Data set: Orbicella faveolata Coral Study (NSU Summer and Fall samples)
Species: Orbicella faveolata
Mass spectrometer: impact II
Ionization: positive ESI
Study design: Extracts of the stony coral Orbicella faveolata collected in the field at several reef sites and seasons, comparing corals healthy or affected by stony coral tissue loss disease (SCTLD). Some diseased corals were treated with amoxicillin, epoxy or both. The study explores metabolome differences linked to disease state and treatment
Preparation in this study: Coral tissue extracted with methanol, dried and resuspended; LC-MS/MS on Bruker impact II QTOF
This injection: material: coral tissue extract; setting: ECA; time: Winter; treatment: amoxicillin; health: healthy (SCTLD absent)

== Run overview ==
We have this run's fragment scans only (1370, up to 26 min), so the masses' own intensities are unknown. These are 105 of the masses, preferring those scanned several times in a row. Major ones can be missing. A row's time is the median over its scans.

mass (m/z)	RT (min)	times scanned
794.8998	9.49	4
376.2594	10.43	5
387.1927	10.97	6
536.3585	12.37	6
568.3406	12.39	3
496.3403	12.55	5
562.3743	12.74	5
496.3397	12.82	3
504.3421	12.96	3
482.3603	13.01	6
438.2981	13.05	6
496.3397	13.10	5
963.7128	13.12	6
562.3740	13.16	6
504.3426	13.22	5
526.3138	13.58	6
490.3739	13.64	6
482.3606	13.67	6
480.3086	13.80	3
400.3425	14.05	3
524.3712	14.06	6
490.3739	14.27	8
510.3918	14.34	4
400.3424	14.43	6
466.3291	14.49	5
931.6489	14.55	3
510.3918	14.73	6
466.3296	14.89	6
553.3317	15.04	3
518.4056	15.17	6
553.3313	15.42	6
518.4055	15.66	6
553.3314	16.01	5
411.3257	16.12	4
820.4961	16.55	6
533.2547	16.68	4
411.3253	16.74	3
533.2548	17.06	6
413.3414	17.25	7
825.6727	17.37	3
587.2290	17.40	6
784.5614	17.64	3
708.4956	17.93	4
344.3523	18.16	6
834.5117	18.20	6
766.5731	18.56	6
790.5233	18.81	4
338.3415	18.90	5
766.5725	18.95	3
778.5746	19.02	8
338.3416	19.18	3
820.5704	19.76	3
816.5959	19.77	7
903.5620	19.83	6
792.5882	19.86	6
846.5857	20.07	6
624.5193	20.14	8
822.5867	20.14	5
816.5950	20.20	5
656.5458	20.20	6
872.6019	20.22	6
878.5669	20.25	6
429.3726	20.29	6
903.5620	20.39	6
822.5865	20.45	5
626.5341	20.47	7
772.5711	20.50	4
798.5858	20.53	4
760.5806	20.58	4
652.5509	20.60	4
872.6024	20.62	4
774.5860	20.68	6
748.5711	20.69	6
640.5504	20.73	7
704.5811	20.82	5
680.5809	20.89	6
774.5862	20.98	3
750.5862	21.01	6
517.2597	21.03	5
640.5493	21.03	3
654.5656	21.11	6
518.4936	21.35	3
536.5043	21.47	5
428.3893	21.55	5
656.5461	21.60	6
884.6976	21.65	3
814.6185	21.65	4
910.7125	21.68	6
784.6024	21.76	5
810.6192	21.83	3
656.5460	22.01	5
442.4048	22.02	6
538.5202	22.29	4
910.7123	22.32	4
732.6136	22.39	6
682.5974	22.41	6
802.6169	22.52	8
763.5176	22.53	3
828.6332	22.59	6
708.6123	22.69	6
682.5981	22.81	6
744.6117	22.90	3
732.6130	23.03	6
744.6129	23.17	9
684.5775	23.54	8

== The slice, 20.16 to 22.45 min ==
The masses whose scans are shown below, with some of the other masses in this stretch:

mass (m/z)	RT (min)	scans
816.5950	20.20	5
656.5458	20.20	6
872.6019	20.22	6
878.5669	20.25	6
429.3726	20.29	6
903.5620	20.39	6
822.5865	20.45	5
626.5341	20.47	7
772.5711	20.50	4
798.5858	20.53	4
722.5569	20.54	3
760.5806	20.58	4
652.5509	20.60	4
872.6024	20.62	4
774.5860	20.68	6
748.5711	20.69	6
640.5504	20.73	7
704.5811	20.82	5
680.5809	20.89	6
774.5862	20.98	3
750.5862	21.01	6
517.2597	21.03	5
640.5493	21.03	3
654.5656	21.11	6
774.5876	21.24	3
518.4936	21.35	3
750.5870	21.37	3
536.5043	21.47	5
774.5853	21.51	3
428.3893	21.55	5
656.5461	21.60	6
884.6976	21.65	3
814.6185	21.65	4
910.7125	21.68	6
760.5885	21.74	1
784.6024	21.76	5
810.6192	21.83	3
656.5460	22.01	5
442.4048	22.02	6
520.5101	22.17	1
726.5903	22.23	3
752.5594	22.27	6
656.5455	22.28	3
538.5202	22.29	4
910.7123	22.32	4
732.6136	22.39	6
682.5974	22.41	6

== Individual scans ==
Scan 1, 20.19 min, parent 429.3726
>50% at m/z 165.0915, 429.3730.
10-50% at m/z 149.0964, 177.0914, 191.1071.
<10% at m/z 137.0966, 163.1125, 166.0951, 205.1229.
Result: The ion is C29H49O2+. (p = 0.98). Class: Prenol lipids.
Peak assignments: 429.3730: precursor; 205.1229: C13H17O2+; 191.1071: C12H15O2+; 177.0914: C11H13O2+; 165.0915: C10H13O2+; 163.1125: C11H15O+; 149.0964: C10H13O+; 137.0966: C9H13O+
Candidates for C29H48O2 [M+H]+, with the chance of each: Cc1c(C)c2c(c(C)c1O)CCC(C)(C=CCC(C)CCCC(C)CCCC(C)C)O2, p=26%; none of these, p=74%

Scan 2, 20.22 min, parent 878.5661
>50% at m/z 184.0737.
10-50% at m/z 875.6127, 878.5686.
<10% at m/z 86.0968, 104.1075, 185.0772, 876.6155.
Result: [M+H]+ of PC 44:12, C52H80NO8P (rule-based lipid annotation). Only the total of carbons and double bonds is known.
Peak assignments: 878.5686: precursor; 104.1075: C5H14NO+; 86.0968: C5H12N+

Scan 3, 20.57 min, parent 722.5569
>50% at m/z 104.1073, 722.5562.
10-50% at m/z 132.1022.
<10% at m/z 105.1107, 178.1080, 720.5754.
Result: Ion C42H76NO8+, likely [M+H]+ of C42H75NO8; structure open. (p = 0.98). Class: Glycerolipids.
Peak assignments: 722.5562: precursor; 178.1080: C7H16NO4+; 132.1022: C6H14NO2+; 104.1073: C5H14NO+

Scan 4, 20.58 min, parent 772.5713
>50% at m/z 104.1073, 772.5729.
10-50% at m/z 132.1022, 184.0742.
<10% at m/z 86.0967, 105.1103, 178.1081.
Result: Ion formula probably C46H78NO8+.
Peak assignments: 772.5729: precursor; 178.1081: C7H16NO4+; 132.1022: C6H14NO2+; 104.1073: C5H14NO+

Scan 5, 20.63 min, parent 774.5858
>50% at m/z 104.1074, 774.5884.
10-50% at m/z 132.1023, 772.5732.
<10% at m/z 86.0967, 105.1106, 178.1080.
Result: Ion formula probably C46H80NO8+.
Peak assignments: 774.5884: precursor; 178.1080: C7H16NO4+; 132.1023: C6H14NO2+; 104.1074: C5H14NO+; 86.0967: C5H12N+

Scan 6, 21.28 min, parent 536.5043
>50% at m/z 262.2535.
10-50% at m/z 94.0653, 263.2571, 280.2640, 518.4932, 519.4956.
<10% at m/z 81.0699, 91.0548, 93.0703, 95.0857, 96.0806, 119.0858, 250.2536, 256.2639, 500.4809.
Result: Ion C34H66NO3+, likely [M+H]+ of C34H65NO3; structure open. (p = 0.96). Class: Sphingolipids.
Peak assignments: 518.4932: C34H64NO2+ (loss of H2O); 500.4809: C34H62NO+ (loss of 2 H2O); 280.2640: C18H34NO+; 262.2535: C18H32N+; 250.2536: C17H32N+; 95.0857: C7H11+; 94.0653: C6H8N+; 93.0703: C7H9+; 91.0548: C7H7+

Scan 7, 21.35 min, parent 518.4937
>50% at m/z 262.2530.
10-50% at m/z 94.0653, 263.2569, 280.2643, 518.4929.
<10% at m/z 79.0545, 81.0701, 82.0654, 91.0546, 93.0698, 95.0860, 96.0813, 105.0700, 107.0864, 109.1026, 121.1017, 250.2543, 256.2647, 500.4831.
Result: Ion C34H64NO2+, likely [M+H-H2O]+ of C34H65NO3; structure open. (p = 0.97).
Peak assignments: 518.4929: precursor; 500.4831: C34H62NO+ (loss of H2O); 280.2643: C18H34NO+; 262.2530: C18H32N+; 250.2543: C17H32N+; 121.1017: C9H13+; 105.0700: C8H9+; 96.0813: C6H10N+; 95.0860: C7H11+; 94.0653: C6H8N+; 93.0698: C7H9+; 81.0701: C6H9+

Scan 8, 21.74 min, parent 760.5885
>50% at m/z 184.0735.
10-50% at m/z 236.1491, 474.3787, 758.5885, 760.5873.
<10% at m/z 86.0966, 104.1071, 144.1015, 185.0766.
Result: PC 34:1, C42H82NO8P, [M+H]+; phosphatidylcholine by its class-specific fragments.
Peak assignments: 760.5873: precursor; 236.1491: C10H22NO5+; 104.1071: C5H14NO+; 86.0966: C5H12N+

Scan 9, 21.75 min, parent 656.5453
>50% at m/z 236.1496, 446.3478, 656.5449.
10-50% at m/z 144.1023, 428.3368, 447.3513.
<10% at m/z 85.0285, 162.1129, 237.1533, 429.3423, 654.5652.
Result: DGTS or DGTA betaine lipid; DGTS 28:0; C38H73NO7; [M+H]+.
Peak assignments: 656.5449: precursor; 446.3478: C24H48NO6+; 428.3368: C24H46NO5+; 236.1496: C10H22NO5+; 162.1129: C7H16NO3+; 144.1023: C7H14NO2+; 85.0285: C4H5O2+

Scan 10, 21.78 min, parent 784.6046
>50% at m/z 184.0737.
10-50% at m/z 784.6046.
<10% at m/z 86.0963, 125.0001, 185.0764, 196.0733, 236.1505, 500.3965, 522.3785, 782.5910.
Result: Level 3: DGTS 38:6 | C48H81NO7 | [M+H]+.
Peak assignments: 784.6046: precursor; 236.1505: C10H22NO5+

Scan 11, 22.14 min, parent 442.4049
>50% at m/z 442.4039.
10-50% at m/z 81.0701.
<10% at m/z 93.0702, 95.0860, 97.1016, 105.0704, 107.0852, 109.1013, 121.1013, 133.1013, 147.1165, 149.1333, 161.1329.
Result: Ion formula probably C30H52NO+. (p = 0.88).
Peak assignments: 442.4039: precursor; 161.1329: C12H17+; 149.1333: C11H17+; 147.1165: C11H15+; 133.1013: C10H13+; 121.1013: C9H13+; 109.1013: C8H13+; 107.0852: C8H11+; 105.0704: C8H9+; 97.1016: C7H13+; 95.0860: C7H11+; 93.0702: C7H9+; 81.0701: C6H9+

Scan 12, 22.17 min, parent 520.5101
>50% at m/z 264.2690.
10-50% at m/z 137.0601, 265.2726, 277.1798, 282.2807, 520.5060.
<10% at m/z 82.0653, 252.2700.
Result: The ion is C34H66NO2+. (p = 1.00). Class: Sphingolipids.
Peak assignments: 520.5060: precursor; 282.2807: C18H36NO+; 264.2690: C18H34N+; 252.2700: C17H34N+; 137.0601: C8H9O2+; 82.0653: C5H8N+

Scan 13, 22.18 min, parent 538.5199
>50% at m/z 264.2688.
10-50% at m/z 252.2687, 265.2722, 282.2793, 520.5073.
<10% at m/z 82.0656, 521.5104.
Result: ceramide; Cer 18:1;O2/16:0; C34H67NO3; [M+H]+.
Peak assignments: 520.5073: C34H66NO2+ (loss of H2O); 282.2793: C18H36NO+; 264.2688: C18H34N+; 252.2687: C17H34N+

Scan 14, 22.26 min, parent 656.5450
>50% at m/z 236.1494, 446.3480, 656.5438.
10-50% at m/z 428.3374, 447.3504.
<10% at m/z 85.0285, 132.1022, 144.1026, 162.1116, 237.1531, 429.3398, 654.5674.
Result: Level 3: DGTS 28:0 | C38H73NO7 | [M+H]+. Sum composition; the individual chains are not resolved.
Peak assignments: 656.5438: precursor; 446.3480: C24H48NO6+; 428.3374: C24H46NO5+; 236.1494: C10H22NO5+; 162.1116: C7H16NO3+; 144.1026: C7H14NO2+; 132.1022: C6H14NO2+; 85.0285: C4H5O2+

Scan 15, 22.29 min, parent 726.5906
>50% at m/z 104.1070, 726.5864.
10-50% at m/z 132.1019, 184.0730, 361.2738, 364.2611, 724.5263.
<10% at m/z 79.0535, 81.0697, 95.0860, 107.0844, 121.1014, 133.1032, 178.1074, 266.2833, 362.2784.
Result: Ion C42H80NO8+, likely [M+H]+ of C42H79NO8; structure open. (p = 0.97). Class: Glycerolipids.
Peak assignments: 726.5864: precursor; 364.2611: C22H36O4+•; 361.2738: C23H37O3+; 266.2833: C18H36N+; 178.1074: C7H16NO4+; 132.1019: C6H14NO2+; 121.1014: C9H13+; 104.1070: C5H14NO+; 95.0860: C7H11+; 81.0697: C6H9+; 79.0535: C6H7+

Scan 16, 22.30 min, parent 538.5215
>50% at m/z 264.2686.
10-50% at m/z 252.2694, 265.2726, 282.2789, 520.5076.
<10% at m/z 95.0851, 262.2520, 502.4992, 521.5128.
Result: ceramide; Cer 18:1;O2/16:0; C34H67NO3; [M+H]+. Double-bond positions are not determined.
Peak assignments: 520.5076: C34H66NO2+ (loss of H2O); 282.2789: C18H36NO+; 264.2686: C18H34N+; 262.2520: C18H32N+; 252.2694: C17H34N+

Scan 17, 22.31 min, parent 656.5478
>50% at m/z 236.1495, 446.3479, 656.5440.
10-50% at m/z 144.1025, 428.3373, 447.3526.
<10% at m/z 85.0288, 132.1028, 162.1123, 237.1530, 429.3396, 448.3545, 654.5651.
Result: DGTS or DGTA betaine lipid; DGTS 28:0; C38H73NO7; [M+H]+. Sum composition; the individual chains are not resolved.
Peak assignments: 656.5440: precursor; 446.3479: C24H48NO6+; 428.3373: C24H46NO5+; 236.1495: C10H22NO5+; 162.1123: C7H16NO3+; 144.1025: C7H14NO2+; 132.1028: C6H14NO2+; 85.0288: C4H5O2+

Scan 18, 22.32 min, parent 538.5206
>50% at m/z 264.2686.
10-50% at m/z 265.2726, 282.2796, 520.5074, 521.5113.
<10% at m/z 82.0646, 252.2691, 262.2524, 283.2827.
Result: The fragments point to ceramide: Cer 18:1;O2/16:0, C34H67NO3, [M+H]+.
Peak assignments: 520.5074: C34H66NO2+ (loss of H2O); 282.2796: C18H36NO+; 264.2686: C18H34N+; 252.2691: C17H34N+

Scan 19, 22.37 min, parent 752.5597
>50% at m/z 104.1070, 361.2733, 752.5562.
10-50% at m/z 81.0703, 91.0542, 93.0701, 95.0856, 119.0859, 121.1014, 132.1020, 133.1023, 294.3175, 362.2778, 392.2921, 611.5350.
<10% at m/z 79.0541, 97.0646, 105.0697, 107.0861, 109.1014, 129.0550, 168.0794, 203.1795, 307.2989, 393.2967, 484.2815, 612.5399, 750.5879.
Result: The ion is C43H79NO7P+. (p = 0.99). Class: Glycerophospholipids.
Peak assignments: 752.5562: precursor; 484.2815: C25H43NO6P+; 392.2921: C20H43NO4P+; 361.2733: C23H37O3+; 307.2989: C21H39O+; 294.3175: C20H40N+; 203.1795: C15H23+; 168.0794: C5H15NO3P+; 132.1020: C6H14NO2+; 129.0550: C6H9O3+; 121.1014: C9H13+; 119.0859: C9H11+; 109.1014: C8H13+; 107.0861: C8H11+; 105.0697: C8H9+; 104.1070: C5H14NO+; 97.0646: C6H9O+; 95.0856: C7H11+; 93.0701: C7H9+; 91.0542: C7H7+; 81.0703: C6H9+; 79.0541: C6H7+

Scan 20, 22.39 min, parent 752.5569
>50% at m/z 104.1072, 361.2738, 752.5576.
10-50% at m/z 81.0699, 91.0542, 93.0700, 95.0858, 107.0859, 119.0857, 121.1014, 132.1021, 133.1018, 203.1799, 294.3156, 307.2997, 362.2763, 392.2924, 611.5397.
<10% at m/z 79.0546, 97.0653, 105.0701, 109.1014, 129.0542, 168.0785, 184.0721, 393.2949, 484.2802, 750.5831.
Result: The ion is C43H79NO7P+. (p = 0.99). Class: Glycerophospholipids.
Peak assignments: 752.5576: precursor; 611.5397: C41H71O3+; 484.2802: C25H43NO6P+; 392.2924: C20H43NO4P+; 361.2738: C23H37O3+; 307.2997: C21H39O+; 294.3156: C20H40N+; 203.1799: C15H23+; 168.0785: C5H15NO3P+; 133.1018: C10H13+; 132.1021: C6H14NO2+; 129.0542: C6H9O3+; 121.1014: C9H13+; 119.0857: C9H11+; 109.1014: C8H13+; 107.0859: C8H11+; 105.0701: C8H9+; 104.1072: C5H14NO+; 97.0653: C6H9O+; 95.0858: C7H11+; 93.0700: C7H9+; 91.0542: C7H7+; 81.0699: C6H9+; 79.0546: C6H7+

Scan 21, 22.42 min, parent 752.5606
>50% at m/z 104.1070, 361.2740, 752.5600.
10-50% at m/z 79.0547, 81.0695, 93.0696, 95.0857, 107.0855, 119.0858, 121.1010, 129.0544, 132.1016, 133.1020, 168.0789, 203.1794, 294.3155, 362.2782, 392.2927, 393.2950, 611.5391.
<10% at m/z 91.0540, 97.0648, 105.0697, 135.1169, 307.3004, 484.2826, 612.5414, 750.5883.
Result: The ion is C43H79NO7P+. (p = 0.99). Class: Glycerophospholipids.
Peak assignments: 752.5600: precursor; 611.5391: C41H71O3+; 484.2826: C25H43NO6P+; 361.2740: C23H37O3+; 307.3004: C21H39O+; 294.3155: C20H40N+; 203.1794: C15H23+; 168.0789: C5H15NO3P+; 135.1169: C10H15+; 132.1016: C6H14NO2+; 129.0544: C6H9O3+; 121.1010: C9H13+; 119.0858: C9H11+; 107.0855: C8H11+; 105.0697: C8H9+; 104.1070: C5H14NO+; 97.0648: C6H9O+; 95.0857: C7H11+; 93.0696: C7H9+; 91.0540: C7H7+; 81.0695: C6H9+; 79.0547: C6H7+

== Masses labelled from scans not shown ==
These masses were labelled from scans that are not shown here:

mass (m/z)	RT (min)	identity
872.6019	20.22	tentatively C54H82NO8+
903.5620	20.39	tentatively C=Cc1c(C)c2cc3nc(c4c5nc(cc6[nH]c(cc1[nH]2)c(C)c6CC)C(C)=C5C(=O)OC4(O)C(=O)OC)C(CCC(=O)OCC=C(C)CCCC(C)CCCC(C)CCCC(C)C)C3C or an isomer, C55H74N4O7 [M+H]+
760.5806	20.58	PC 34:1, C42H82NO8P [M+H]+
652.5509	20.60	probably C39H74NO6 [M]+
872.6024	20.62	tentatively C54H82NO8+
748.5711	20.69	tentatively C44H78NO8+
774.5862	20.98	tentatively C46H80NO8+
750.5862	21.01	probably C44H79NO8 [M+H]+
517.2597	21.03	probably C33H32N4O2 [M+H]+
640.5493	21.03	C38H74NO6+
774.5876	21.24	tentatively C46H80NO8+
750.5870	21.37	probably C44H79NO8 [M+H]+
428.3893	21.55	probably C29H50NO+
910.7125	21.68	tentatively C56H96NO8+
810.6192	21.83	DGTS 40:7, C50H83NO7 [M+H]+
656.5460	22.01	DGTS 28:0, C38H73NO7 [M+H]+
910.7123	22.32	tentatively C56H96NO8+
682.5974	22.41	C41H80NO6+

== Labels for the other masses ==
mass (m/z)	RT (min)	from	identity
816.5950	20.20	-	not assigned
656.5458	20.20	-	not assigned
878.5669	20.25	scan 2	PC 44:12, C52H80NO8P [M+H]+
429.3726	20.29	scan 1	C29H49O2+
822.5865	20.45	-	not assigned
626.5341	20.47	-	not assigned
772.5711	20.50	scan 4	tentatively C46H78NO8+
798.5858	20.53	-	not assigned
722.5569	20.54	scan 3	probably C42H75NO8 [M+H]+
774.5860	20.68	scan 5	tentatively C46H80NO8+
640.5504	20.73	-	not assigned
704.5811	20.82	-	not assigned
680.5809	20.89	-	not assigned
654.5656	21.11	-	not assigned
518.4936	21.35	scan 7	probably C34H65NO3 [M+H-H2O]+
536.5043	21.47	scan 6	probably C34H65NO3 [M+H]+
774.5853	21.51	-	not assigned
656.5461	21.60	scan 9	DGTS 28:0, C38H73NO7 [M+H]+
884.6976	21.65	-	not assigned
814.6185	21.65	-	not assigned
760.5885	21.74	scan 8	PC 34:1, C42H82NO8P [M+H]+
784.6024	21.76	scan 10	DGTS 38:6, C48H81NO7 [M+H]+
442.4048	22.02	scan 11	tentatively C30H52NO+
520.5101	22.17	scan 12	C34H66NO2+
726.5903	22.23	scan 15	probably C42H79NO8 [M+H]+
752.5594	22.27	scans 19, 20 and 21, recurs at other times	C43H79NO7P+ (perhaps background, or a peak's tail)
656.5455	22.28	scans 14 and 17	DGTS 28:0, C38H73NO7 [M+H]+
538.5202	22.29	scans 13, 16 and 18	Cer 18:1;O2/16:0, C34H67NO3 [M+H]+
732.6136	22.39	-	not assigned